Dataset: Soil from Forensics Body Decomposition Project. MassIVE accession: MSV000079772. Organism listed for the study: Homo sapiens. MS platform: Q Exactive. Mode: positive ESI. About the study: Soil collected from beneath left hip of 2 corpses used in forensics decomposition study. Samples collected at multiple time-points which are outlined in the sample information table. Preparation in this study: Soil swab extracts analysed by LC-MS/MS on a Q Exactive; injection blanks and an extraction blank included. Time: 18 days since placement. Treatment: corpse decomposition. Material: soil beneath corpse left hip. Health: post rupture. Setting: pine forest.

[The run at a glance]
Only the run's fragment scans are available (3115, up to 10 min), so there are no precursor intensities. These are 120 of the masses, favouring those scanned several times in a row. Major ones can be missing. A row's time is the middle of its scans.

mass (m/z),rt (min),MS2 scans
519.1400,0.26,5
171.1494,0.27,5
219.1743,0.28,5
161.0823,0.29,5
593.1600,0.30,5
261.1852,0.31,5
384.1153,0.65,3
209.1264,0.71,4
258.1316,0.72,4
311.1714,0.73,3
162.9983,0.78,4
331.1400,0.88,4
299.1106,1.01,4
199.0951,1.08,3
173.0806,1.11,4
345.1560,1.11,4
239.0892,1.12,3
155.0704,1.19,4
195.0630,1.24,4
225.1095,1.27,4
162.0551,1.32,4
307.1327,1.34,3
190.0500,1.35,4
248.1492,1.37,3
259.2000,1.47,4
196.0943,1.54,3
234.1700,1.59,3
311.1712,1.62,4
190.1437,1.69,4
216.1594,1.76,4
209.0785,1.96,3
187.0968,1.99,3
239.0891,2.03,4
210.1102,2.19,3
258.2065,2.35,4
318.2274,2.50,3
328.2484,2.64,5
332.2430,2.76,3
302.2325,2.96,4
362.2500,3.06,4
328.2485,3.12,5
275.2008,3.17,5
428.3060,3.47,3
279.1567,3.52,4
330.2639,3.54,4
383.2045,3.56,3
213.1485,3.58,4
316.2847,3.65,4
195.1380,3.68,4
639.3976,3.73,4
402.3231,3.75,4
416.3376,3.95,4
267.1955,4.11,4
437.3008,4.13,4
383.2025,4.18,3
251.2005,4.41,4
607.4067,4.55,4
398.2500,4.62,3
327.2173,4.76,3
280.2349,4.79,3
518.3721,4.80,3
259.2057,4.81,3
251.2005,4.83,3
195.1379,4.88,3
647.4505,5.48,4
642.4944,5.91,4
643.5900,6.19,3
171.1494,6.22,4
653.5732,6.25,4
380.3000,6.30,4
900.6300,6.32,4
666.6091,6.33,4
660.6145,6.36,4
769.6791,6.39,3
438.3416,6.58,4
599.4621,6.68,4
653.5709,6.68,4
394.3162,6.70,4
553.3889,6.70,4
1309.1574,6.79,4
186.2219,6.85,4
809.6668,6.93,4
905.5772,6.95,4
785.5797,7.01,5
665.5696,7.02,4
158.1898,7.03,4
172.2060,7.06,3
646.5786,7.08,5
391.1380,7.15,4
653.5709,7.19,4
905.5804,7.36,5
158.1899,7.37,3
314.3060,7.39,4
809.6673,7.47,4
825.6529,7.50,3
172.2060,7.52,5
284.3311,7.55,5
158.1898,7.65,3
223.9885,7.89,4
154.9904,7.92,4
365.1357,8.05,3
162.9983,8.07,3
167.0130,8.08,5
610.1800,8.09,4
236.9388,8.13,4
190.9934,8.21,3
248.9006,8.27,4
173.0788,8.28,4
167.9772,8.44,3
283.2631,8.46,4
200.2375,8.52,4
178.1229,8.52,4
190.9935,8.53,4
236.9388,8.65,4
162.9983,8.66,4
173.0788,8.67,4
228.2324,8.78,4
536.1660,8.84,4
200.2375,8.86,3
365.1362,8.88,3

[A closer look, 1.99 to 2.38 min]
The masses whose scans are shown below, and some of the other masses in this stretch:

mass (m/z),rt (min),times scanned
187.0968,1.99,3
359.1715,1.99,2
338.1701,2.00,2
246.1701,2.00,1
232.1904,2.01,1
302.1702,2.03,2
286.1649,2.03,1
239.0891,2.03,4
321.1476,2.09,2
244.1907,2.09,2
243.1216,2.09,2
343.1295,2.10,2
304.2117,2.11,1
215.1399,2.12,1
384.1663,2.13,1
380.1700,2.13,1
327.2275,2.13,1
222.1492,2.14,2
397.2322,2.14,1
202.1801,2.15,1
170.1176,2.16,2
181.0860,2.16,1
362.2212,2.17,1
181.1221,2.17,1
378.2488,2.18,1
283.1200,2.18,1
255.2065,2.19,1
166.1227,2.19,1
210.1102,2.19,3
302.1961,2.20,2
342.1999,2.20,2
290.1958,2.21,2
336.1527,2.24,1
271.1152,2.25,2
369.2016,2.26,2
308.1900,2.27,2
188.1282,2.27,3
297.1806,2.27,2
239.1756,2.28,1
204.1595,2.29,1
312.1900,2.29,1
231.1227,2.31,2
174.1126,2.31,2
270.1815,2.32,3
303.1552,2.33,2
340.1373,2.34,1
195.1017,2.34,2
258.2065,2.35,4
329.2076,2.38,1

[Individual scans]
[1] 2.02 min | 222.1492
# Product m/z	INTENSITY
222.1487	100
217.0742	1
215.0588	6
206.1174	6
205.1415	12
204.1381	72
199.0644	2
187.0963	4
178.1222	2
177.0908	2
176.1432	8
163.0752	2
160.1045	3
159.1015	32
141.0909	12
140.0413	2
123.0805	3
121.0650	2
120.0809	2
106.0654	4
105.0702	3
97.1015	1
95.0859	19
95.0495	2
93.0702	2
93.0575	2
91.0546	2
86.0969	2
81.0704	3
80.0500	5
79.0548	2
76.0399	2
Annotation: The ion is C13H20NO2+.

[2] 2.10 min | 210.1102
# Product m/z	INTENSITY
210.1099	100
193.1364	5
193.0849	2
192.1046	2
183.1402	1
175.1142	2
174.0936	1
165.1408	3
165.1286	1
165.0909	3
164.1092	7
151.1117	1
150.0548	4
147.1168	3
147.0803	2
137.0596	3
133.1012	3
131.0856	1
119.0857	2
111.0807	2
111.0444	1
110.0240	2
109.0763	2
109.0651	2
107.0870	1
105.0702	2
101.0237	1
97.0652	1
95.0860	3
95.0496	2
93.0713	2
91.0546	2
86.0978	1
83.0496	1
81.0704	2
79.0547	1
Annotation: Mass differences fit NH3 to 193.0849. The ion is C9H17NNaO3+. Another ion of the same compound would help confirm this.

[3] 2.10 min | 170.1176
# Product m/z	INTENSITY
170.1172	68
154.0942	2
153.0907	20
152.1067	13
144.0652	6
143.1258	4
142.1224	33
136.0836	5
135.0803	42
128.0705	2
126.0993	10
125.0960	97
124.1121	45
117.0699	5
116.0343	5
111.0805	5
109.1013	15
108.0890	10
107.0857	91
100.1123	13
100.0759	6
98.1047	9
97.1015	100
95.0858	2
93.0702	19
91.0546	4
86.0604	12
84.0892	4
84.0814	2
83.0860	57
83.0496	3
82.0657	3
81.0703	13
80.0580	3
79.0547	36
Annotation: The ion is C9H16NO2+.

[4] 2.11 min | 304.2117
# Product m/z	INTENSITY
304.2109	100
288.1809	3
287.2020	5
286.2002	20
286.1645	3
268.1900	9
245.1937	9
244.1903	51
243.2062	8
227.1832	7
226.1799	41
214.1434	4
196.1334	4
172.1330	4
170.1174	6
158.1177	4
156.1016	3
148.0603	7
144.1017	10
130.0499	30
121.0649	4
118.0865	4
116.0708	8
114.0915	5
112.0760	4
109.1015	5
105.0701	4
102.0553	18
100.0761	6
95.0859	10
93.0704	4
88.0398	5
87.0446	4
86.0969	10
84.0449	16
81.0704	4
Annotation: Mass differences fit 2 H2O to 268.1900, C2H4O2 to 244.1903. Ion C15H30NO5+, likely [M+H]+ of C15H29NO5; structure open.

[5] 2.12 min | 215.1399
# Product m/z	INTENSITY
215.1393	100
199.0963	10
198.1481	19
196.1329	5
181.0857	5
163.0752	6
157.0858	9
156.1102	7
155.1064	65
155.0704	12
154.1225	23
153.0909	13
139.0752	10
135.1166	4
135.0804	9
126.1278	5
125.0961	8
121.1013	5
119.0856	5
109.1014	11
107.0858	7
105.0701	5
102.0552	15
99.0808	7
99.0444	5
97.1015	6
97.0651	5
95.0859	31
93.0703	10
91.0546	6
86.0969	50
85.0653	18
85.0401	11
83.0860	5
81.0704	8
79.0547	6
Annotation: Mass differences fit C5H7NO3 to 86.0969. Fragments with one fitting formula: 155.0704 C8H11O3+, 102.0552 C4H8NO2+, 95.0859 C7H11+, 86.0969 C5H12N+, 85.0653 C5H9O+. Candidate ion formulas, none certain: C10H19N2O3+ 0.15. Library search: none.

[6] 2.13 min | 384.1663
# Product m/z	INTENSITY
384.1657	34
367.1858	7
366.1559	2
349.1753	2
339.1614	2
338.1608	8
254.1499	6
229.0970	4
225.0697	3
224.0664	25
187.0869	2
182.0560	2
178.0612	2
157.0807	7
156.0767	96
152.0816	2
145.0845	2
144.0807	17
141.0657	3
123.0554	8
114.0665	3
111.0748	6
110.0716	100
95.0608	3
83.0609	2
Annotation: Ion C19H22N5O4+, likely [M+H]+ of C19H21N5O4; structure open. Class: Carboxylic acids and derivatives.
Structure candidates for C19H21N5O4 [M+H]+, most likely first:
  O=C(CC(=O)NC(Cc1cnc[nH]1)C(=O)O)NCCc1c[nH]c2ccccc12 (in silico) (18%)
  none of these (82%)

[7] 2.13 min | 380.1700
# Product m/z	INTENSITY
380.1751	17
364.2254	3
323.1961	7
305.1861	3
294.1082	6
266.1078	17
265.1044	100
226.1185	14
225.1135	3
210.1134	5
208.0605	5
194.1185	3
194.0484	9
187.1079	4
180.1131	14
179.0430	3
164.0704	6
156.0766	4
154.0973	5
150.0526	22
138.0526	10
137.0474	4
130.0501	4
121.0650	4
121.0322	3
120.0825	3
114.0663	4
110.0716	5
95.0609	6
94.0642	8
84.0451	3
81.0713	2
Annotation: Fragments with one fitting formula: 154.0973 C7H12N3O+, 95.0609 C5H7N2+. No formula scored well. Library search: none.

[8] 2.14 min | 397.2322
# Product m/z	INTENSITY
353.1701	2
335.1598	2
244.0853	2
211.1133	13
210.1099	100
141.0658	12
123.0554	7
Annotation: Ion C18H34N2NaO6+, likely [2M+Na]+ of C9H17NO3; structure open. Another ion of the same compound would help confirm this.

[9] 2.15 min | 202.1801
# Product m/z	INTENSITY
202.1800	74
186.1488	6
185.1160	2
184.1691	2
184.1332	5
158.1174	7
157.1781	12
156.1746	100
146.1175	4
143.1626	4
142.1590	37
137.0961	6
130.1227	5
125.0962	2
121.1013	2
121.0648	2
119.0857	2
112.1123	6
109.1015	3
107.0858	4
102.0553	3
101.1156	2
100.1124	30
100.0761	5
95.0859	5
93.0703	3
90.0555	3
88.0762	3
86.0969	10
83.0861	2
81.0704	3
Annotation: Ion C11H24NO2+, likely [M+H]+ of C11H23NO2; structure open. Class: Carboxylic acids and derivatives.

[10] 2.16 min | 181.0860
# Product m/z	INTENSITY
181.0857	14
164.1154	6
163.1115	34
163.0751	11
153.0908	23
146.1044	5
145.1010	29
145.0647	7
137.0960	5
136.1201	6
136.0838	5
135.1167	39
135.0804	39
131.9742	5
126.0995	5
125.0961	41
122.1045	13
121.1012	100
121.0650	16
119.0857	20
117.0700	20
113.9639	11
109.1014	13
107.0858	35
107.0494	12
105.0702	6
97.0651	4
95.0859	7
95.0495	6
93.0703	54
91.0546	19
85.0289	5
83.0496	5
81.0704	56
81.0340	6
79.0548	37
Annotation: The ion is C10H13O3+.

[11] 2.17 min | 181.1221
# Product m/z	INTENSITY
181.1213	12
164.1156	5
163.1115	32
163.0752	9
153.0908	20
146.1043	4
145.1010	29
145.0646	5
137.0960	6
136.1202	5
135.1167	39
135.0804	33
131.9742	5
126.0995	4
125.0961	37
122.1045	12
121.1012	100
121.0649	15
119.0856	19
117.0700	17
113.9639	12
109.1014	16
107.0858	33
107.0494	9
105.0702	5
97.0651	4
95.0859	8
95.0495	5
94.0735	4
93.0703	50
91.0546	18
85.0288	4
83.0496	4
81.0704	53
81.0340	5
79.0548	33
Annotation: Ion C11H17O2+, likely [M+H]+ of C11H16O2; structure open.

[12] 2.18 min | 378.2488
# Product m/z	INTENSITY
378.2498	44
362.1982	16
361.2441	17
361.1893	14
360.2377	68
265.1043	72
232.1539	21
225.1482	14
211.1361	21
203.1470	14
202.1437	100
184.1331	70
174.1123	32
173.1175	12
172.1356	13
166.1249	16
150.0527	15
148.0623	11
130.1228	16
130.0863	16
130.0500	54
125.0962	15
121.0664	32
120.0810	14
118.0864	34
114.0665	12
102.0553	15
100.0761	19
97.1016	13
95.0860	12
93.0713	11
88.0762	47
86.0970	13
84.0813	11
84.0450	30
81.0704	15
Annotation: Best ion formula, uncertain: C18H36NO7+.

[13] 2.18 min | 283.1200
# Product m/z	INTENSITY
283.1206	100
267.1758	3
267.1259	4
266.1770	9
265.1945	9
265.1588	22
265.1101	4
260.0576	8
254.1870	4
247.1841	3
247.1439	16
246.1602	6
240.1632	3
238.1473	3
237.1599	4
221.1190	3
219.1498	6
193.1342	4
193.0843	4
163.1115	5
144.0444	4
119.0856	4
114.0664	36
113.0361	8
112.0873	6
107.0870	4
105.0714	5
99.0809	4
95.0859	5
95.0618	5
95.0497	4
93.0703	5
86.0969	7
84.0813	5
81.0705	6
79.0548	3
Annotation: Mass differences fit H2O to 265.1101, HCl to 247.1439, C6H8O6 to 107.0870. Fragments with one fitting formula: 114.0664 C4H8N3O+, 112.0873 C5H10N3+, 95.0859 C7H11+, 86.0969 C5H12N+, 81.0705 C6H9+. No formula scored well. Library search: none.

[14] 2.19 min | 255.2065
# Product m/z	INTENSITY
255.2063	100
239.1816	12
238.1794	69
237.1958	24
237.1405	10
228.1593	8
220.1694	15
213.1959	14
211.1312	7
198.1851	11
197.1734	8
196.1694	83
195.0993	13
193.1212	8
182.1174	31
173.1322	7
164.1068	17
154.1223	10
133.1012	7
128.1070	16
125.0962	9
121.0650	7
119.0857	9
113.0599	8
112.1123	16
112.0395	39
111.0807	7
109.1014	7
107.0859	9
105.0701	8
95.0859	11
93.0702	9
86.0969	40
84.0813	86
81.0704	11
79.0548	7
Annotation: Mass differences fit NH3 to 238.1794, H2O to 237.1958, H2O + NH3 to 220.1694, C2H2O to 213.1959. Best ion formula, uncertain: C14H27N2O2+.

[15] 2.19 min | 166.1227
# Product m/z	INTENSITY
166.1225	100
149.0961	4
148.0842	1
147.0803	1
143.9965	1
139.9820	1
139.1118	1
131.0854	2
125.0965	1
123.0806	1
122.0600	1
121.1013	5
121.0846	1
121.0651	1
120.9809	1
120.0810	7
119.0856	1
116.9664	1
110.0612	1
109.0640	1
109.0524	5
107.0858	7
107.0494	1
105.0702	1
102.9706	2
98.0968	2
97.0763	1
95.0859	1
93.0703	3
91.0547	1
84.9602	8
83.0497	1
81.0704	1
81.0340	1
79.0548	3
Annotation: Mass differences fit NH3 to 149.0961, H2O + NH3 to 131.0854, C2H7N to 121.0651, C2H6O to 120.0810. The ion is C10H16NO+.

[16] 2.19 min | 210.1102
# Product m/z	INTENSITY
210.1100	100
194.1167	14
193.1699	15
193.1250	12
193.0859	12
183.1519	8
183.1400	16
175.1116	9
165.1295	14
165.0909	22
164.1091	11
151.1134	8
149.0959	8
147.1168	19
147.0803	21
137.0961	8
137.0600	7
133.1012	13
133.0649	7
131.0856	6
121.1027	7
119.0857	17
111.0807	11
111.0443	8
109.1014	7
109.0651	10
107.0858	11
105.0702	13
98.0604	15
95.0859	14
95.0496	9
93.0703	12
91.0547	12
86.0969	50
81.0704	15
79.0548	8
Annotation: Appears at about the same time as scan 8, and together they fit one molecule, C9H17NO3, as [2M+Na]+ there and [M+Na]+ here. The ion is then C9H17NNaO3+.

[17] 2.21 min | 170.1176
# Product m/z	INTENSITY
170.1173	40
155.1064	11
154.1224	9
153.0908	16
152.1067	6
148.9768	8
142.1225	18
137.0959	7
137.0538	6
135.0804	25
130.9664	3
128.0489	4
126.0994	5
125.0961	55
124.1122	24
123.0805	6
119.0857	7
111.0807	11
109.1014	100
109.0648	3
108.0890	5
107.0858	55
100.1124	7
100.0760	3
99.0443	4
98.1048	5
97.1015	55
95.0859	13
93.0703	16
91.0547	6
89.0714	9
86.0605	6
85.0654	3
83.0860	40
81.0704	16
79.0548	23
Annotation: Comes out with scan 8, and the two masses fit one molecule, C9H17NO3, as [2M+Na]+ there and [M+H-H2O]+ here. The ion is then C9H16NO2+.

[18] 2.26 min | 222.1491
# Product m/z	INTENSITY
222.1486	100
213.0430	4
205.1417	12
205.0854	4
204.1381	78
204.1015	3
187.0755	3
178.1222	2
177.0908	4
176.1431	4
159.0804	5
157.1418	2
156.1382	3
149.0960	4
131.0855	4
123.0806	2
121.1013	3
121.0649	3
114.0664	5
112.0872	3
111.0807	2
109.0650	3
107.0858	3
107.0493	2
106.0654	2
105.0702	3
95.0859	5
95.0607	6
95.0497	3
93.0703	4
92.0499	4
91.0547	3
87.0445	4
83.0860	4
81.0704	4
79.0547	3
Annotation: The ion is C13H20NO2+.

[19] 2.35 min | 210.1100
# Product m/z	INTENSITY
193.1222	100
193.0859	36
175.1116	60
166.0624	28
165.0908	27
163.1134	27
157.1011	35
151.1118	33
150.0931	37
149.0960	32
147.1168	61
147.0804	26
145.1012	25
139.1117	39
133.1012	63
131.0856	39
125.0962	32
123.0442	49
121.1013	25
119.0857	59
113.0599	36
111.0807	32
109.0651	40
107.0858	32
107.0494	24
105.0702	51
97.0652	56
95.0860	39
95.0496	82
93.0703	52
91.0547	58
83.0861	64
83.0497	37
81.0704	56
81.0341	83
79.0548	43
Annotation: This mass peaks at the same time as that of scan 8, and the two masses fit one molecule, C9H17NO3, as [2M+Na]+ there and [M+Na]+ here. From this scan alone: Fragments with one fitting formula: 97.0652 C6H9O+, 95.0860 C7H11+, 83.0861 C6H11+, 83.0497 C5H7O+, 81.0704 C6H9+. No formula scored well. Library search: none.

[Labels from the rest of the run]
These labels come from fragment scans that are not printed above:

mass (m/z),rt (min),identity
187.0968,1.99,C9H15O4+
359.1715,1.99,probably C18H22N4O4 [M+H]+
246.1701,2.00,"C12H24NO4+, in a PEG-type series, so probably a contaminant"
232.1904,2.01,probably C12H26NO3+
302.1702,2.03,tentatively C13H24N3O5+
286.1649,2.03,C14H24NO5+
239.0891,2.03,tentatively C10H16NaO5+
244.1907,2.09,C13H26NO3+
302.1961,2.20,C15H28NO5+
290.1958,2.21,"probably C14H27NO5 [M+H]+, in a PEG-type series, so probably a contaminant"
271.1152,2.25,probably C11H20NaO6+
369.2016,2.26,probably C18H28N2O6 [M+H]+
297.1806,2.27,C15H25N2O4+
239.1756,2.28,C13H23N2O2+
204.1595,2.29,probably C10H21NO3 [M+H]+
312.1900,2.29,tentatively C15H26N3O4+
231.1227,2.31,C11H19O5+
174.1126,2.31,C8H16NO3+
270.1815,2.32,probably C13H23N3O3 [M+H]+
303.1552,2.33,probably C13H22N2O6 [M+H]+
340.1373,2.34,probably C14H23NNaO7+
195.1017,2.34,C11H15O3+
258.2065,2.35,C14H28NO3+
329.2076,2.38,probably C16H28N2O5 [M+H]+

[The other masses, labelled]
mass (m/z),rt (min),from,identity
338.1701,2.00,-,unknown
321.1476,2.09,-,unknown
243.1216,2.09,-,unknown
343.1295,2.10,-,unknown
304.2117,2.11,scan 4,probably C15H29NO5 [M+H]+
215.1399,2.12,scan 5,unknown
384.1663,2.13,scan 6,probably C19H21N5O4 [M+H]+
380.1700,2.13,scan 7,unknown
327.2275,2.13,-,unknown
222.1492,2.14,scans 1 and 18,C13H20NO2+
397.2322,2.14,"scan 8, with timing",probably [2M+Na]+ of the molecule that gives 210.1102 (C9H17NO3)
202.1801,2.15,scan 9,probably C11H23NO2 [M+H]+
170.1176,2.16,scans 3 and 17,C9H16NO2+
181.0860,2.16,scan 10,C10H13O3+
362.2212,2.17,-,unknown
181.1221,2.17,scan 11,probably C11H16O2 [M+H]+
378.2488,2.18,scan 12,tentatively C18H36NO7+
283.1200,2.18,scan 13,unknown
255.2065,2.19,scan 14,tentatively C14H27N2O2+
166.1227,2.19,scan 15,C10H16NO+
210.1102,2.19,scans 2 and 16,probably C9H17NO3 [M+Na]+
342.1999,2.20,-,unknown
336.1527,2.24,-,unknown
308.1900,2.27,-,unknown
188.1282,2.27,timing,probably [M+H]+ of the molecule that gives 210.1102 (C9H17NO3)

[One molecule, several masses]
- At 2.19 min, 3 masses probably come from one molecule, C9H17NO3: 210.1102 [M+Na]+, 188.1282 [M+H]+ and 397.2322 [2M+Na]+.